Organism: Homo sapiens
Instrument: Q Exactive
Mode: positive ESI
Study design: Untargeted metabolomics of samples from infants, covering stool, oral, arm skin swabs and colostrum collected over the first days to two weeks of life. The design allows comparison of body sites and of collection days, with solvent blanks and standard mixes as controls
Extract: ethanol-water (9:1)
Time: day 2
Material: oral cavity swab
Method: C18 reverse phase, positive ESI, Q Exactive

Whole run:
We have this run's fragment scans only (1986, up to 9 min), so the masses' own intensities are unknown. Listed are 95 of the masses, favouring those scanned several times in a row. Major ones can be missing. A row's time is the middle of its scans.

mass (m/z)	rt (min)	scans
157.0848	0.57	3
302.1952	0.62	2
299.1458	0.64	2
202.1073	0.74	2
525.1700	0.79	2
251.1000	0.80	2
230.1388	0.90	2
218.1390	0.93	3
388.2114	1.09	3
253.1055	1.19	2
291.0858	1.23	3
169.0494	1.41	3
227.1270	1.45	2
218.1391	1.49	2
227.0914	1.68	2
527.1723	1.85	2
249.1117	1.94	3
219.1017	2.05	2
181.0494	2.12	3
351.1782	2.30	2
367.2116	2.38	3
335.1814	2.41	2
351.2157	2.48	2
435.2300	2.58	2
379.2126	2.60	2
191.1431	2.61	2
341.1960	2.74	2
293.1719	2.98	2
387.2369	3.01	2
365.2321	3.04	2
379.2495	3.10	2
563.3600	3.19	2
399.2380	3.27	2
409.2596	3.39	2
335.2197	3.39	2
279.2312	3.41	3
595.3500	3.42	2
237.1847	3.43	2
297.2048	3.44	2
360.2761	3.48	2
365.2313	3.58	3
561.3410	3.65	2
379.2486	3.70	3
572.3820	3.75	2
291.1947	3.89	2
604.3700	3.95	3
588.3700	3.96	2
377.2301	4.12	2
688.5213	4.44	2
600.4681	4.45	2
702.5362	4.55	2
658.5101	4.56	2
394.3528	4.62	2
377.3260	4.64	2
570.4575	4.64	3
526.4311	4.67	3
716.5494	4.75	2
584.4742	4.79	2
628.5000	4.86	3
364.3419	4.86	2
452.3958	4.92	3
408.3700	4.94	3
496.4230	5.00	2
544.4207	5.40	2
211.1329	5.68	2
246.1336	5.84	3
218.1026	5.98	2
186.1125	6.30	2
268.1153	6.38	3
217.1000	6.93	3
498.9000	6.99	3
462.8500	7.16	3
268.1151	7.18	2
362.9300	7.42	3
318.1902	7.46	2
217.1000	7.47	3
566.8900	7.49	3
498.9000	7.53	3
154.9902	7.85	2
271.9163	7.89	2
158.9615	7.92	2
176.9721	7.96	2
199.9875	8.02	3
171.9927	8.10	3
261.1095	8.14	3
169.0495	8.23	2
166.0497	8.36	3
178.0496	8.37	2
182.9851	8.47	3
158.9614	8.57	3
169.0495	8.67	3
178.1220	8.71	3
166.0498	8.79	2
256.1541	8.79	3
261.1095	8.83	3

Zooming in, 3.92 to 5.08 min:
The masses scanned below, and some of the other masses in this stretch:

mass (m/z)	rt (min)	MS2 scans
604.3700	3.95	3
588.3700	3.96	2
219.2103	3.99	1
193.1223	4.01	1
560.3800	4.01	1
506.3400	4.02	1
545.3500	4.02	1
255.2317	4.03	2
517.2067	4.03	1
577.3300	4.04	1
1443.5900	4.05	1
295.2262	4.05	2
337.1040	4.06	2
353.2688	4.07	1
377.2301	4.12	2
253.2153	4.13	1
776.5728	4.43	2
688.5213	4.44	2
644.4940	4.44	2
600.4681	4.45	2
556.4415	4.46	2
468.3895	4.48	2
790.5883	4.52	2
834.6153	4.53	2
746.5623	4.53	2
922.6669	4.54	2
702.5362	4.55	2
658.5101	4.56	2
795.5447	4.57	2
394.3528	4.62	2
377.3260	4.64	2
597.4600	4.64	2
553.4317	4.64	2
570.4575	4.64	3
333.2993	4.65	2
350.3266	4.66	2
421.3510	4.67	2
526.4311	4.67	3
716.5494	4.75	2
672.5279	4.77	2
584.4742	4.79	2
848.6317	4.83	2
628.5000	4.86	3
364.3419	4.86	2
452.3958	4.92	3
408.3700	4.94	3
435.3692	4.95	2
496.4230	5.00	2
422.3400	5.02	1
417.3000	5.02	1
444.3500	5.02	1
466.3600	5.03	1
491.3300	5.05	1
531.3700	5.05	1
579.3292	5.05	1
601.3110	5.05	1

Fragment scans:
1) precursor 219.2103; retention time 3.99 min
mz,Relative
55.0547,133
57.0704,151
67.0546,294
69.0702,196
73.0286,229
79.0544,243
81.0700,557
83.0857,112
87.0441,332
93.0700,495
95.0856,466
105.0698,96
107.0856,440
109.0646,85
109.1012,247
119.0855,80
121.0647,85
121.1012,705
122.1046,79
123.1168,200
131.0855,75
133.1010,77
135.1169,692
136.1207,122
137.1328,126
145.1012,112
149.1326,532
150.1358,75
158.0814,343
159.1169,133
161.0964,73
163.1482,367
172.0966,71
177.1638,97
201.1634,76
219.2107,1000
Ion formula C16H27+; adduct and structure open.
Assigned peaks:
55.0547: C4H7+
57.0704: C4H9+
67.0546: C5H7+
69.0702: C5H9+
79.0544: C6H7+
81.0700: C6H9+
83.0857: C6H11+
93.0700: C7H9+
95.0856: C7H11+
105.0698: C8H9+
107.0856: C8H11+
109.1012: C8H13+
119.0855: C9H11+
123.1168: C9H15+ (C7H12 lost)
133.1010: C10H13+ (C6H14 lost)
135.1169: C10H15+ (C6H12 lost)
137.1328: C10H17+ (C6H10 lost)
149.1326: C11H17+ (C5H10 lost)
163.1482: C12H19+ (C4H8 lost)
177.1638: C13H21+ (C3H6 lost)
219.2107: precursor

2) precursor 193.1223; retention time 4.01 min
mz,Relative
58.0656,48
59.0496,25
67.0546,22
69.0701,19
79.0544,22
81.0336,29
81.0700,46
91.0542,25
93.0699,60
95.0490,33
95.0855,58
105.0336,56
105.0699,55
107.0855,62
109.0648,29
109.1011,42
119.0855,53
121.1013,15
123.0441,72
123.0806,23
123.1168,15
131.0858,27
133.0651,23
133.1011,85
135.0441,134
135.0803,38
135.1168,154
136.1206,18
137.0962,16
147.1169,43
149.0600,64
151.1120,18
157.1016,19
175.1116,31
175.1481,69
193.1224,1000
Likely formula C12H16O2 ([M+H]+, ion C12H17O2+).
Assigned peaks:
59.0496: C3H7O+
67.0546: C5H7+
69.0701: C5H9+
79.0544: C6H7+
81.0336: C5H5O+
81.0700: C6H9+
91.0542: C7H7+
93.0699: C7H9+
95.0490: C6H7O+ (C6H10O lost)
95.0855: C7H11+ (C5H6O2 lost)
105.0336: C7H5O+ (C5H12O lost)
105.0699: C8H9+ (C4H8O2 lost)
107.0855: C8H11+ (C4H6O2 lost)
109.0648: C7H9O+ (C5H8O lost)
109.1011: C8H13+ (C4H4O2 lost)
119.0855: C9H11+ (C3H6O2 lost)
123.0441: C7H7O2+ (C5H10 lost)
123.1168: C9H15+ (C3H2O2 lost)
131.0858: C10H11+ (C2H6O2 lost)
133.0651: C9H9O+ (C3H8O lost)
133.1011: C10H13+ (C2H4O2 lost)
135.0441: C8H7O2+ (C4H10 lost)
135.1168: C10H15+ (C2H2O2 lost)
137.0962: C9H13O+ (C3H4O lost)
147.1169: C11H15+ (CH2O2 lost)
149.0600: C9H9O2+ (C3H8 lost)
151.1120: C10H15O+ (C2H2O lost)
157.1016: C12H13+ (2 H2O lost)
175.1116: C12H15O+ (H2O lost)
193.1224: precursor

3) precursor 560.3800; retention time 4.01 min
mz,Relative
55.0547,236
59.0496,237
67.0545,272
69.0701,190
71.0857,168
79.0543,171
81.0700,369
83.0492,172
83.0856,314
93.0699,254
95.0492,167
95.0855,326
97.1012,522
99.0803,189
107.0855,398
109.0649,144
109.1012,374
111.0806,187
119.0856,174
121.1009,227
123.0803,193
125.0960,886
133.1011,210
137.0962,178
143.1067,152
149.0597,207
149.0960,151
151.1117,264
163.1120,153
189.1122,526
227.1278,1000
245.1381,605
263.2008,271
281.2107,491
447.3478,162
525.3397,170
Ion formula probably C29H54NO9+. A better scan would help confirm this.
Assigned peaks:
55.0547: C4H7+
59.0496: C3H7O+
67.0545: C5H7+
69.0701: C5H9+
71.0857: C5H11+
79.0543: C6H7+
81.0700: C6H9+
83.0492: C5H7O+
83.0856: C6H11+
93.0699: C7H9+
95.0492: C6H7O+
95.0855: C7H11+
97.1012: C7H13+
99.0803: C6H11O+
107.0855: C8H11+
109.0649: C7H9O+
109.1012: C8H13+
111.0806: C7H11O+
119.0856: C9H11+
133.1011: C10H13+
137.0962: C9H13O+
143.1067: C8H15O2+
149.0597: C9H9O2+
149.0960: C10H13O+
151.1117: C10H15O+
163.1120: C11H15O+
189.1122: C9H17O4+
227.1278: C12H19O4+
245.1381: C12H21O5+
263.2008: C17H27O2+
281.2107: C17H29O3+
447.3478: C28H47O4+
525.3397: C29H49O8+ (H2O + NH3 lost)

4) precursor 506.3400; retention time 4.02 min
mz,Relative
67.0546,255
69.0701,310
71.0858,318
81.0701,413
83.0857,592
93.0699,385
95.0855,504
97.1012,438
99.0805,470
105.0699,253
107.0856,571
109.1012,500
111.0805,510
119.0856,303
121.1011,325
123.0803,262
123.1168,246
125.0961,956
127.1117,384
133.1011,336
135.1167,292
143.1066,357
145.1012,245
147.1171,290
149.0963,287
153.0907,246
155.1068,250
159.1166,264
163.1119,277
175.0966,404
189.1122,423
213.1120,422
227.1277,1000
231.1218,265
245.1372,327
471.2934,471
Fragments with one fitting formula: 159.1166 C12H15+, 147.1171 C11H15+, 145.1012 C11H13+, 135.1167 C10H15+, 133.1011 C10H13+, 123.1168 C9H15+, 119.0856 C9H11+, 109.1012 C8H13+, 107.0856 C8H11+, 105.0699 C8H9+, 97.1012 C7H13+, 95.0855 C7H11+, 93.0699 C7H9+, 83.0857 C6H11+, 81.0701 C6H9+, 71.0858 C5H11+, 69.0701 C5H9+, 67.0546 C5H7+. No formula scored well. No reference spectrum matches.

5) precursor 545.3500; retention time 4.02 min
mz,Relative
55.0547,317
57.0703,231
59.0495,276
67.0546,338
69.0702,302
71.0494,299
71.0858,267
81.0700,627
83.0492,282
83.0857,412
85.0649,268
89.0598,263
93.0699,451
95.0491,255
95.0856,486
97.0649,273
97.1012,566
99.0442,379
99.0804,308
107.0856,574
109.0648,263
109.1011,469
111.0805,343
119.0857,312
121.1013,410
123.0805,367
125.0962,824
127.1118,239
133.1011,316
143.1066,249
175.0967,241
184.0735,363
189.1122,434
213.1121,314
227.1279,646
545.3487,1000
Fragments with one fitting formula: 133.1011 C10H13+, 119.0857 C9H11+, 109.1011 C8H13+, 107.0856 C8H11+, 97.1012 C7H13+, 95.0856 C7H11+, 93.0699 C7H9+, 89.0598 C4H9O2+, 83.0857 C6H11+, 81.0700 C6H9+, 71.0858 C5H11+, 69.0702 C5H9+, 67.0546 C5H7+, 59.0495 C3H7O+, 57.0703 C4H9+, 55.0547 C4H7+. Commonly read as 89.0598 (polyethylene glycol unit), though other structures fit. Candidate ion formulas, none certain: C29H53O7S+ 0.21; C32H49O7+ 0.09. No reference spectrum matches. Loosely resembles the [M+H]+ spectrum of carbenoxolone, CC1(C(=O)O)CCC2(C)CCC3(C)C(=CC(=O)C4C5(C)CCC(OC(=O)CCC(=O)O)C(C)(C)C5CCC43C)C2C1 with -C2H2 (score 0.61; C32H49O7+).

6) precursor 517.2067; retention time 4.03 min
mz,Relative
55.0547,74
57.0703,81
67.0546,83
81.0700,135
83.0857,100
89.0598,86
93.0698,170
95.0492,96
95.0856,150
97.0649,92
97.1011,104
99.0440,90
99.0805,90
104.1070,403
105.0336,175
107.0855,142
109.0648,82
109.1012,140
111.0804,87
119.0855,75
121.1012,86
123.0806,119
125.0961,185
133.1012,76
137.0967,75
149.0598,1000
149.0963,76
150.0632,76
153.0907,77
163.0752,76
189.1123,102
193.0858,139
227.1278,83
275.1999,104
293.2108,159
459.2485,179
Ion formula probably C27H33O10+.
Candidates for C27H32O10 [M+H]+, with the chance of each:
O=C(CCCC(=O)OCCOCCOC(=O)c1ccccc1)OCCOCCOC(=O)c1ccccc1 (in silico): 11%
other: 89%
Assigned peaks:
55.0547: C4H7+
57.0703: C4H9+
67.0546: C5H7+
81.0700: C6H9+
83.0857: C6H11+
89.0598: C4H9O2+
93.0698: C7H9+
95.0492: C6H7O+
95.0856: C7H11+
97.0649: C6H9O+
97.1011: C7H13+
99.0440: C5H7O2+
99.0805: C6H11O+
105.0336: C7H5O+
107.0855: C8H11+
109.0648: C7H9O+
109.1012: C8H13+
111.0804: C7H11O+
119.0855: C9H11+
133.1012: C10H13+
137.0967: C9H13O+
149.0598: C9H9O2+
149.0963: C10H13O+
153.0907: C9H13O2+
163.0752: C10H11O2+
189.1123: C9H17O4+
193.0858: C11H13O3+
227.1278: C12H19O4+
275.1999: C18H27O2+

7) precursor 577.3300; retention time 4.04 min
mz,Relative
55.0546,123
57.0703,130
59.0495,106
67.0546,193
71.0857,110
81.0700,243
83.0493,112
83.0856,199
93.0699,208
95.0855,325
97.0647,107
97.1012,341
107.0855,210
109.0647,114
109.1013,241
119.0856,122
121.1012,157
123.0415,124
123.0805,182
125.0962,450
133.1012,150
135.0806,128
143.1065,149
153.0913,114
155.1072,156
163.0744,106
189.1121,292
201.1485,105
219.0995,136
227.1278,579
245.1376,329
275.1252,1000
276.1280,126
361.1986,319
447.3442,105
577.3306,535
Ion formula probably C30H50NaO9+. A better scan would help confirm this.
Assigned peaks:
55.0546: C4H7+
57.0703: C4H9+
59.0495: C3H7O+
67.0546: C5H7+
71.0857: C5H11+
81.0700: C6H9+
83.0493: C5H7O+
83.0856: C6H11+
93.0699: C7H9+
95.0855: C7H11+
97.0647: C6H9O+
97.1012: C7H13+
107.0855: C8H11+
109.0647: C7H9O+
109.1013: C8H13+
119.0856: C9H11+
123.0415: C5H8NaO2+
133.1012: C10H13+
143.1065: C8H15O2+
153.0913: C9H13O2+
155.1072: C9H15O2+
163.0744: C10H11O2+
189.1121: C9H17O4+
201.1485: C11H21O3+
219.0995: C11H16NaO3+
227.1278: C12H19O4+
275.1252: C14H20NaO4+
577.3306: precursor

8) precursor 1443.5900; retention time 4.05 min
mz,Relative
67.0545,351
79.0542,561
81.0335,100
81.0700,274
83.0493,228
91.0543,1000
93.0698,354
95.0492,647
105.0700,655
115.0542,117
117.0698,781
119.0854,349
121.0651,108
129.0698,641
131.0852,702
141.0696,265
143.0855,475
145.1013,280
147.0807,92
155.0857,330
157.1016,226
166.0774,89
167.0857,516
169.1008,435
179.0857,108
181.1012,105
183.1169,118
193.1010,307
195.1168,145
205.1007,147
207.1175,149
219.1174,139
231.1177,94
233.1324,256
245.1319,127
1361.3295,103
Fragments with one fitting formula: 169.1008 C13H13+, 157.1016 C12H13+, 155.0857 C12H11+, 145.1013 C11H13+, 143.0855 C11H11+, 141.0696 C11H9+, 131.0852 C10H11+, 129.0698 C10H9+, 119.0854 C9H11+, 117.0698 C9H9+, 115.0542 C9H7+, 105.0700 C8H9+, 93.0698 C7H9+, 91.0543 C7H7+, 81.0700 C6H9+, 79.0542 C6H7+, 67.0545 C5H7+. Commonly read as 91.0543 (benzyl or tropylium), though other structures fit. No formula scored well. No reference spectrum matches.

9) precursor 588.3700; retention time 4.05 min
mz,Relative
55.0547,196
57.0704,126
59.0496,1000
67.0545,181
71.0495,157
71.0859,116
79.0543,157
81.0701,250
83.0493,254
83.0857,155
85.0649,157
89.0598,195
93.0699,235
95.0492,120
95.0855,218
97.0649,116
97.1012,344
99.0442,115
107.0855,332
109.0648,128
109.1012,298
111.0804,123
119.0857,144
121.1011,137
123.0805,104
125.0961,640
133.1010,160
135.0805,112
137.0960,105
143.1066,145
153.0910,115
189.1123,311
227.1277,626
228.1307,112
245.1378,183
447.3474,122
Likely formula C30H50O10 ([M+NH4]+, ion C30H54NO10+).
Assigned peaks:
55.0547: C4H7+
57.0704: C4H9+
59.0496: C3H7O+
67.0545: C5H7+
71.0495: C4H7O+
71.0859: C5H11+
79.0543: C6H7+
81.0701: C6H9+
83.0493: C5H7O+
83.0857: C6H11+
85.0649: C5H9O+
89.0598: C4H9O2+
93.0699: C7H9+
95.0492: C6H7O+
95.0855: C7H11+
97.0649: C6H9O+
97.1012: C7H13+
99.0442: C5H7O2+
107.0855: C8H11+
109.0648: C7H9O+
109.1012: C8H13+
111.0804: C7H11O+
119.0857: C9H11+
133.1010: C10H13+
137.0960: C9H13O+
143.1066: C8H15O2+
153.0910: C9H13O2+
189.1123: C9H17O4+
227.1277: C12H19O4+
245.1378: C12H21O5+
447.3474: C28H47O4+

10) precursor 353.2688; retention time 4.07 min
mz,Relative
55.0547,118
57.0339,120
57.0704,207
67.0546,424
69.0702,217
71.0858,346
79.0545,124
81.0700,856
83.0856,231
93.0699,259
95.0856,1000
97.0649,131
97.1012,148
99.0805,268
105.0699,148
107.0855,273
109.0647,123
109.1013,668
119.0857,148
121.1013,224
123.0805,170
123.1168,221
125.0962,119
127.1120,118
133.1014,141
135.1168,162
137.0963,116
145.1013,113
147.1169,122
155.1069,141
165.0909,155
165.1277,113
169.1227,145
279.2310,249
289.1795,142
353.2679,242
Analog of FA 18:3;O; mass difference +58.0419, +C3H6O. Formula C21H36O4, [M+H]+. The formula is firmer than the structure.
Assigned peaks:
55.0547: C4H7+
57.0339: C3H5O+
57.0704: C4H9+
67.0546: C5H7+
69.0702: C5H9+
71.0858: C5H11+
79.0545: C6H7+
81.0700: C6H9+
83.0856: C6H11+
93.0699: C7H9+
95.0856: C7H11+
97.0649: C6H9O+
97.1012: C7H13+
99.0805: C6H11O+
105.0699: C8H9+
107.0855: C8H11+
109.1013: C8H13+
119.0857: C9H11+
123.1168: C9H15+
127.1120: C8H15O+
133.1014: C10H13+
135.1168: C10H15+
137.0963: C9H13O+
145.1013: C11H13+
147.1169: C11H15+
155.1069: C9H15O2+
165.0909: C10H13O2+
165.1277: C11H17O+
353.2679: precursor

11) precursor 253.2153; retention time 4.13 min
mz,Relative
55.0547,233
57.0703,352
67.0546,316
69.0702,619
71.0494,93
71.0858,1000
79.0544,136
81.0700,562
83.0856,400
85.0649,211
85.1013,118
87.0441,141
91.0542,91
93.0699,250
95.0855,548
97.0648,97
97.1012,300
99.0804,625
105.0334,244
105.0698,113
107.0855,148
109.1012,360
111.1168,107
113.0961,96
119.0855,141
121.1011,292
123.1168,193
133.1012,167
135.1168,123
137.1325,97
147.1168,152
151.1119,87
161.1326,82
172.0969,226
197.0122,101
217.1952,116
Ion formula C16H29O2+; adduct and structure open.
Assigned peaks:
55.0547: C4H7+
57.0703: C4H9+
67.0546: C5H7+
69.0702: C5H9+
71.0494: C4H7O+
71.0858: C5H11+
79.0544: C6H7+
81.0700: C6H9+
83.0856: C6H11+
85.0649: C5H9O+
85.1013: C6H13+
87.0441: C4H7O2+
91.0542: C7H7+
93.0699: C7H9+
95.0855: C7H11+
97.0648: C6H9O+
97.1012: C7H13+
99.0804: C6H11O+
105.0698: C8H9+
107.0855: C8H11+
109.1012: C8H13+
111.1168: C8H15+
113.0961: C7H13O+
119.0855: C9H11+
123.1168: C9H15+
133.1012: C10H13+
135.1168: C10H15+
137.1325: C10H17+
151.1119: C10H15O+
217.1952: C16H25+ (2 H2O lost)

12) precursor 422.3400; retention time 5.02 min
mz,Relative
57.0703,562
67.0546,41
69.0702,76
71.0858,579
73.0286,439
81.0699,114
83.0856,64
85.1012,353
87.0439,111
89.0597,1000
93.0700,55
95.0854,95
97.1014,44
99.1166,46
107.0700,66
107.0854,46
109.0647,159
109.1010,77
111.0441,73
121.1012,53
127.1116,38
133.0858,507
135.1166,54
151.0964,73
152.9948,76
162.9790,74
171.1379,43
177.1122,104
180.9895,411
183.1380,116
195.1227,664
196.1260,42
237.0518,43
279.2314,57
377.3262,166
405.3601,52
Fragments with one fitting formula: 135.1166 C10H15+, 109.1010 C8H13+, 107.0700 C4H11O3+, 95.0854 C7H11+, 93.0700 C7H9+, 89.0597 C4H9O2+, 87.0439 C4H7O2+, 85.1012 C6H13+, 83.0856 C6H11+, 81.0699 C6H9+, 73.0286 C3H5O2+, 71.0858 C5H11+, 69.0702 C5H9+, 57.0703 C4H9+. Commonly read as 89.0597 (polyethylene glycol unit), though other structures fit. No formula scored well. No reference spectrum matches.

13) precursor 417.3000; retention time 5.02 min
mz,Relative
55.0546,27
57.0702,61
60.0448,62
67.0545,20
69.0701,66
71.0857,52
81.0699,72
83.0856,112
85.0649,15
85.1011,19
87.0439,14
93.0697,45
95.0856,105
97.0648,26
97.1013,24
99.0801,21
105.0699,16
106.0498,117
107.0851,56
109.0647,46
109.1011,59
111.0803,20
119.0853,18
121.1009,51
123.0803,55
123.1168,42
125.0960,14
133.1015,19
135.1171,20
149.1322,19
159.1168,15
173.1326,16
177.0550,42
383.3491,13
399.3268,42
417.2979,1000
Ion formula probably C26H41O4+. A better scan would help confirm this.
Assigned peaks:
55.0546: C4H7+
57.0702: C4H9+
67.0545: C5H7+
69.0701: C5H9+
71.0857: C5H11+
81.0699: C6H9+
83.0856: C6H11+
85.0649: C5H9O+
85.1011: C6H13+
87.0439: C4H7O2+
93.0697: C7H9+
95.0856: C7H11+
97.0648: C6H9O+
97.1013: C7H13+
99.0801: C6H11O+
105.0699: C8H9+
107.0851: C8H11+
109.0647: C7H9O+
109.1011: C8H13+
111.0803: C7H11O+
119.0853: C9H11+
123.1168: C9H15+
133.1015: C10H13+
135.1171: C10H15+
149.1322: C11H17+
159.1168: C12H15+
173.1326: C13H17+
177.0550: C10H9O3+
417.2979: precursor

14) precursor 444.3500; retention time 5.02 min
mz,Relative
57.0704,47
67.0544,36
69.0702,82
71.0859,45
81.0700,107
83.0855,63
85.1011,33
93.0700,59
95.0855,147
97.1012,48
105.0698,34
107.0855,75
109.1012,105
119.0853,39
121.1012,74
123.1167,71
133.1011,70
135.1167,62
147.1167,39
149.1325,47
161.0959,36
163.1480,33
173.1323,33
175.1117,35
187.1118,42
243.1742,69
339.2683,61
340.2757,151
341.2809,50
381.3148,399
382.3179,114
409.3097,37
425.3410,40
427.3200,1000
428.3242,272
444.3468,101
Candidate ion formulas, none certain: C28H46NO3+ 0.51. Under C28H46NO3+: fragments: 427.3200 C28H43O3+, 381.3148 C27H41O+, 339.2683 C24H35O+, 243.1742 C17H23O+, 187.1118 C13H15O+, 149.1325 C11H17+, 135.1167 C10H15+, 133.1011 C10H13+, 123.1167 C9H15+, 109.1012 C8H13+, 107.0855 C8H11+, 97.1012 C7H13+, 95.0855 C7H11+, 93.0700 C7H9+, 83.0855 C6H11+, 81.0700 C6H9+, 71.0859 C5H11+, 69.0702 C5H9+, 57.0704 C4H9+. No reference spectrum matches.

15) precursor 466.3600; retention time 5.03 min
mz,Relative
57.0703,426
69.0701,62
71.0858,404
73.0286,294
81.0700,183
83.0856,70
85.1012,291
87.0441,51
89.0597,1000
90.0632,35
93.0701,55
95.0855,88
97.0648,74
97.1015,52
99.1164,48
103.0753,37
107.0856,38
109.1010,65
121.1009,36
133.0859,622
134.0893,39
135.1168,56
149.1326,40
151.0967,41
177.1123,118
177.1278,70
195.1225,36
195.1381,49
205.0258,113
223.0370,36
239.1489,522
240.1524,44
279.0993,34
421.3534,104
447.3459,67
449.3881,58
Fragments with one fitting formula: 135.1168 C10H15+, 109.1010 C8H13+, 97.1015 C7H13+, 95.0855 C7H11+, 93.0701 C7H9+, 89.0597 C4H9O2+, 87.0441 C4H7O2+, 85.1012 C6H13+, 83.0856 C6H11+, 81.0700 C6H9+, 73.0286 C3H5O2+, 71.0858 C5H11+, 69.0701 C5H9+, 57.0703 C4H9+. Commonly read as 89.0597 (polyethylene glycol unit), though other structures fit. No formula scored well. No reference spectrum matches.

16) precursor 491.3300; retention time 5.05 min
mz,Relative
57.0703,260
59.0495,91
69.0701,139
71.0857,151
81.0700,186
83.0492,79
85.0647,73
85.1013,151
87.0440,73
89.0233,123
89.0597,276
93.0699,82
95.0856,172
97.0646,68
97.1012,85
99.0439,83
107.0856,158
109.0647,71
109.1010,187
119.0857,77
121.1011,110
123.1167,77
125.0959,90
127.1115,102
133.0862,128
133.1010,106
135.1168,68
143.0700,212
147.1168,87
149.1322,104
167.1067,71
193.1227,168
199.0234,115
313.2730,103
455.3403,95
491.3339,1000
Fragments with one fitting formula: 149.1322 C11H17+, 147.1168 C11H15+, 135.1168 C10H15+, 133.1010 C10H13+, 123.1167 C9H15+, 119.0857 C9H11+, 109.1010 C8H13+, 107.0856 C8H11+, 97.1012 C7H13+, 95.0856 C7H11+, 93.0699 C7H9+, 89.0597 C4H9O2+, 89.0233 C3H5O3+, 87.0440 C4H7O2+, 85.1013 C6H13+, 81.0700 C6H9+, 71.0857 C5H11+, 69.0701 C5H9+, 59.0495 C3H7O+, 57.0703 C4H9+. Commonly read as 89.0597 (polyethylene glycol unit), though other structures fit. No formula scored well. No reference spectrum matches.

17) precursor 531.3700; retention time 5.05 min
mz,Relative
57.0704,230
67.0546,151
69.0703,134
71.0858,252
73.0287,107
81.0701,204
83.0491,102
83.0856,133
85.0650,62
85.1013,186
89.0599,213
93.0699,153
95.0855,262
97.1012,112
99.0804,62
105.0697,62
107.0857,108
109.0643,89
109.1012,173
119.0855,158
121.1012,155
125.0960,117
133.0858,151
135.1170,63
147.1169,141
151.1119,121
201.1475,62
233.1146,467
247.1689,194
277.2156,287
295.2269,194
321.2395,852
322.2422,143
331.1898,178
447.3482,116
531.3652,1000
Fragments with one fitting formula: 147.1169 C11H15+, 135.1170 C10H15+, 119.0855 C9H11+, 109.1012 C8H13+, 107.0857 C8H11+, 105.0697 C8H9+, 97.1012 C7H13+, 95.0855 C7H11+, 93.0699 C7H9+, 89.0599 C4H9O2+, 85.1013 C6H13+, 83.0856 C6H11+, 81.0701 C6H9+, 73.0287 C3H5O2+, 71.0858 C5H11+, 69.0703 C5H9+, 67.0546 C5H7+, 57.0704 C4H9+. Commonly read as 89.0599 (polyethylene glycol unit), though other structures fit. No formula scored well. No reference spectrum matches.

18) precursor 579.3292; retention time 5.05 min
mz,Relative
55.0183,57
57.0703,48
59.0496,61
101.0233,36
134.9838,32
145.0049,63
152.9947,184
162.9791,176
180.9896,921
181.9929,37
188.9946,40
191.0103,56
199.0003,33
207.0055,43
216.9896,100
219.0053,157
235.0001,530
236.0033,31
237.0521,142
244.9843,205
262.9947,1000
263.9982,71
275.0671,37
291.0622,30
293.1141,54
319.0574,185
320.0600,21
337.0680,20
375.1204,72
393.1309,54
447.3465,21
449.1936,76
Likely formula C28H51O10P ([M+H]+, ion C28H52O10P+).
Candidates for C28H51O10P [M+H]+, with the chance of each:
CCCCOC(=O)CC(C(=O)OCCCC)P(=O)(OCCCC)C(CC(=O)OCCCC)C(=O)OCCCC (in silico): 18%
other: 82%
Assigned peaks:
55.0183: C3H3O+
57.0703: C4H9+
59.0496: C3H7O+
145.0049: C5H6O3P+
152.9947: C3H6O5P+
162.9791: C4H4O5P+
180.9896: C4H6O6P+
191.0103: C6H8O5P+
207.0055: C6H8O6P+
216.9896: C7H6O6P+
219.0053: C7H8O6P+
235.0001: C7H8O7P+
237.0521: C8H14O6P+
244.9843: C8H6O7P+
262.9947: C8H8O8P+
293.1141: C12H22O6P+
393.1309: C16H26O9P+
449.1936: C20H34O9P+

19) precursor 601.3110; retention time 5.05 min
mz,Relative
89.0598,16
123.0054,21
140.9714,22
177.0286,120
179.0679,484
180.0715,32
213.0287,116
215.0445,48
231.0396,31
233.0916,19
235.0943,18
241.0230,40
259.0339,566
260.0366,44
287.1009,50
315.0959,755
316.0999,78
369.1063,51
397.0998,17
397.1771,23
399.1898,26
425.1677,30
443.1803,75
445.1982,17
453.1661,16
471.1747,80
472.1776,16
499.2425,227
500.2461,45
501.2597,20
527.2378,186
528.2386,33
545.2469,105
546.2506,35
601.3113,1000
Elutes with scan 18, and together they fit one molecule, C28H51O10P, as [M+H]+ there and [M+Na]+ here. The ion is then C28H51NaO10P+.
Assigned peaks:
177.0286: C4H11NaO4P+
179.0679: C8H12NaO3+
213.0287: C7H11NaO4P+
215.0445: C7H13NaO4P+
231.0396: C7H13NaO5P+
241.0230: C8H11NaO5P+
259.0339: C8H13NaO6P+
287.1009: C11H21NaO5P+
315.0959: C12H21NaO6P+
369.1063: C15H23NaO7P+
443.1803: C19H33NaO8P+
471.1747: C20H33NaO9P+
527.2378: C24H41NaO9P+ (C4H10O lost)
545.2469: C24H43NaO10P+ (C4H8 lost)
601.3113: precursor

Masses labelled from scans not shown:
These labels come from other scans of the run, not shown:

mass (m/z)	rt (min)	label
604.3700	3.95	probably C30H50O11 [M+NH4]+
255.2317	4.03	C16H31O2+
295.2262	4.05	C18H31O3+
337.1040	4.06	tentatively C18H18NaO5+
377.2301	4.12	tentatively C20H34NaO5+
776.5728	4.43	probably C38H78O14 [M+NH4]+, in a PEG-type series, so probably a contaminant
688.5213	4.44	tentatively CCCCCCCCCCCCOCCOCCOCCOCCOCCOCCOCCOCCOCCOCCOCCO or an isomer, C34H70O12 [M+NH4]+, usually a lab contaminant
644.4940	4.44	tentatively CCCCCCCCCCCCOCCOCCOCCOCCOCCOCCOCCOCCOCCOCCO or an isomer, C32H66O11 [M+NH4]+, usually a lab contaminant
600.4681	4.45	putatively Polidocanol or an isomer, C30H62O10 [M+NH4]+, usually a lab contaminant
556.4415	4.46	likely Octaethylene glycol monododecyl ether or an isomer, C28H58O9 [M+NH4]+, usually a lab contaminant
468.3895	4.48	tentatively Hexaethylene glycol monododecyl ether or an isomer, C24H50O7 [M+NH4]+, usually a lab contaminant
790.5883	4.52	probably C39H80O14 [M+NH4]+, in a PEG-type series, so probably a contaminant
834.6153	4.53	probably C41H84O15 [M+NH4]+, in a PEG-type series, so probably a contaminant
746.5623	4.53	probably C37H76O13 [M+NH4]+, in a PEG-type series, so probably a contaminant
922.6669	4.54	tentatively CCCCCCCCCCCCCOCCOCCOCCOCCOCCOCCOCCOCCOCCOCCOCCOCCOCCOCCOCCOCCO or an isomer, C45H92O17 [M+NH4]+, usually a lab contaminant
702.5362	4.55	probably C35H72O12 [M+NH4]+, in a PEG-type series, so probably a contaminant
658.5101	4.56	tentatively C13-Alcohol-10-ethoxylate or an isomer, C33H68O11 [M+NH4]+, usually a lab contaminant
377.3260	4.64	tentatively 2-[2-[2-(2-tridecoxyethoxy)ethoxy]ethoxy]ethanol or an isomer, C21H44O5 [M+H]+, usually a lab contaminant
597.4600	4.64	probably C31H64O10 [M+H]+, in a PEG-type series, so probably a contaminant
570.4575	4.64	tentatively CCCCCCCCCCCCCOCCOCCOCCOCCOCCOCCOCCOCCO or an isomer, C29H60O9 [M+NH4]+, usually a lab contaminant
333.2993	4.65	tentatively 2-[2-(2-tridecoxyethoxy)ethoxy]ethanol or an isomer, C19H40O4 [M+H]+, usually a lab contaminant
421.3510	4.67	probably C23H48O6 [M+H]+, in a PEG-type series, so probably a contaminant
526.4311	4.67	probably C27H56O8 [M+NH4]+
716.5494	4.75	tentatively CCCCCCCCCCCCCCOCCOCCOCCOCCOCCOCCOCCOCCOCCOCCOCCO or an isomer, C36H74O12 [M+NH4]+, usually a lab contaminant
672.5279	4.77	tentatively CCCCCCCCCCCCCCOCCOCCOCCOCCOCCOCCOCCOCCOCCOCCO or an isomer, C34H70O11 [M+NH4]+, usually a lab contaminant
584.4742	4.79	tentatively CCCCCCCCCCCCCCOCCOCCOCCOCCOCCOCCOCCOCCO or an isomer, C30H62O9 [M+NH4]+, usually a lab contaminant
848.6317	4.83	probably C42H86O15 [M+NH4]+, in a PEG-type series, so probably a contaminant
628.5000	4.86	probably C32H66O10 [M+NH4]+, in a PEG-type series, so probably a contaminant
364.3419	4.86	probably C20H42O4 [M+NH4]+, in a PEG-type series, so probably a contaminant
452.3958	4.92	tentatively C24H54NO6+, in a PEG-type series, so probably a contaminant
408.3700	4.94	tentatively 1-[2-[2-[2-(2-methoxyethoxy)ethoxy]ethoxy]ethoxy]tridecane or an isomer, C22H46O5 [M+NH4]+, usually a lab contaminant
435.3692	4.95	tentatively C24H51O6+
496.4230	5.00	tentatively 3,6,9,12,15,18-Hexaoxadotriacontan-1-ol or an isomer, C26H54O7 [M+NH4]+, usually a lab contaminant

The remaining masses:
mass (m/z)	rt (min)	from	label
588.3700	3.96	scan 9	probably C30H50O10 [M+NH4]+
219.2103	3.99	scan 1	C16H27+
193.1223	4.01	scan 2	probably C12H16O2 [M+H]+
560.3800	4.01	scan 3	tentatively C29H54NO9+
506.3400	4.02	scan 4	unlabelled
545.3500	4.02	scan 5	unlabelled
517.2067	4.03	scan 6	tentatively C27H33O10+
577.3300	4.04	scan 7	tentatively C30H50NaO9+
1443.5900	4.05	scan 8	unlabelled
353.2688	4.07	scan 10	probably C21H36O4 [M+H]+
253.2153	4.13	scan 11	C16H29O2+
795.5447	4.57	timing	probably [M+Na]+ of the molecule that gives 790.5883 (C39H80O14), in a PEG-type series, so probably a contaminant
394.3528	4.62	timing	probably [M+NH4]+ of the molecule that gives 377.3260 (C21H44O5), usually a lab contaminant
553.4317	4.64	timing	probably [M+H]+ of the molecule that gives 570.4575 (tentatively CCCCCCCCCCCCCOCCOCCOCCOCCOCCOCCOCCOCCO or an isomer), usually a lab contaminant
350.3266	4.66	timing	probably [M+NH4]+ of the molecule that gives 333.2993 (tentatively 2-[2-(2-tridecoxyethoxy)ethoxy]ethanol or an isomer), usually a lab contaminant
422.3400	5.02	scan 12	unlabelled
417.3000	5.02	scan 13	tentatively C26H41O4+
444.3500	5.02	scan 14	unlabelled
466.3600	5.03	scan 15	unlabelled
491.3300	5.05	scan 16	unlabelled
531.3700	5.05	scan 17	unlabelled
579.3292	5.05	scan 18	probably C28H51O10P [M+H]+
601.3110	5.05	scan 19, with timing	probably [M+Na]+ of the molecule that gives 579.3292 (C28H51O10P)

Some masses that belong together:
- At 4.52 min, 2 masses probably come from one molecule, C39H80O14, in a PEG-type series, so probably a contaminant: 790.5883 [M+NH4]+ and 795.5447 [M+Na]+.
- At 4.64 min, 2 masses probably come from one molecule, tentatively 2-[2-[2-(2-tridecoxyethoxy)ethoxy]ethoxy]ethanol or an isomer (C21H44O5), usually a lab contaminant: 377.3260 [M+H]+ and 394.3528 [M+NH4]+.
- At 4.64 min, 2 masses probably come from one molecule, tentatively CCCCCCCCCCCCCOCCOCCOCCOCCOCCOCCOCCOCCO or an isomer (C29H60O9), usually a lab contaminant: 570.4575 [M+NH4]+ and 553.4317 [M+H]+.
- At 4.65 min, 2 masses probably come from one molecule, tentatively 2-[2-(2-tridecoxyethoxy)ethoxy]ethanol or an isomer (C19H40O4), usually a lab contaminant: 333.2993 [M+H]+ and 350.3266 [M+NH4]+.
- At 5.05 min, 2 masses probably come from one molecule, C28H51O10P: 579.3292 [M+H]+ and 601.3110 [M+Na]+.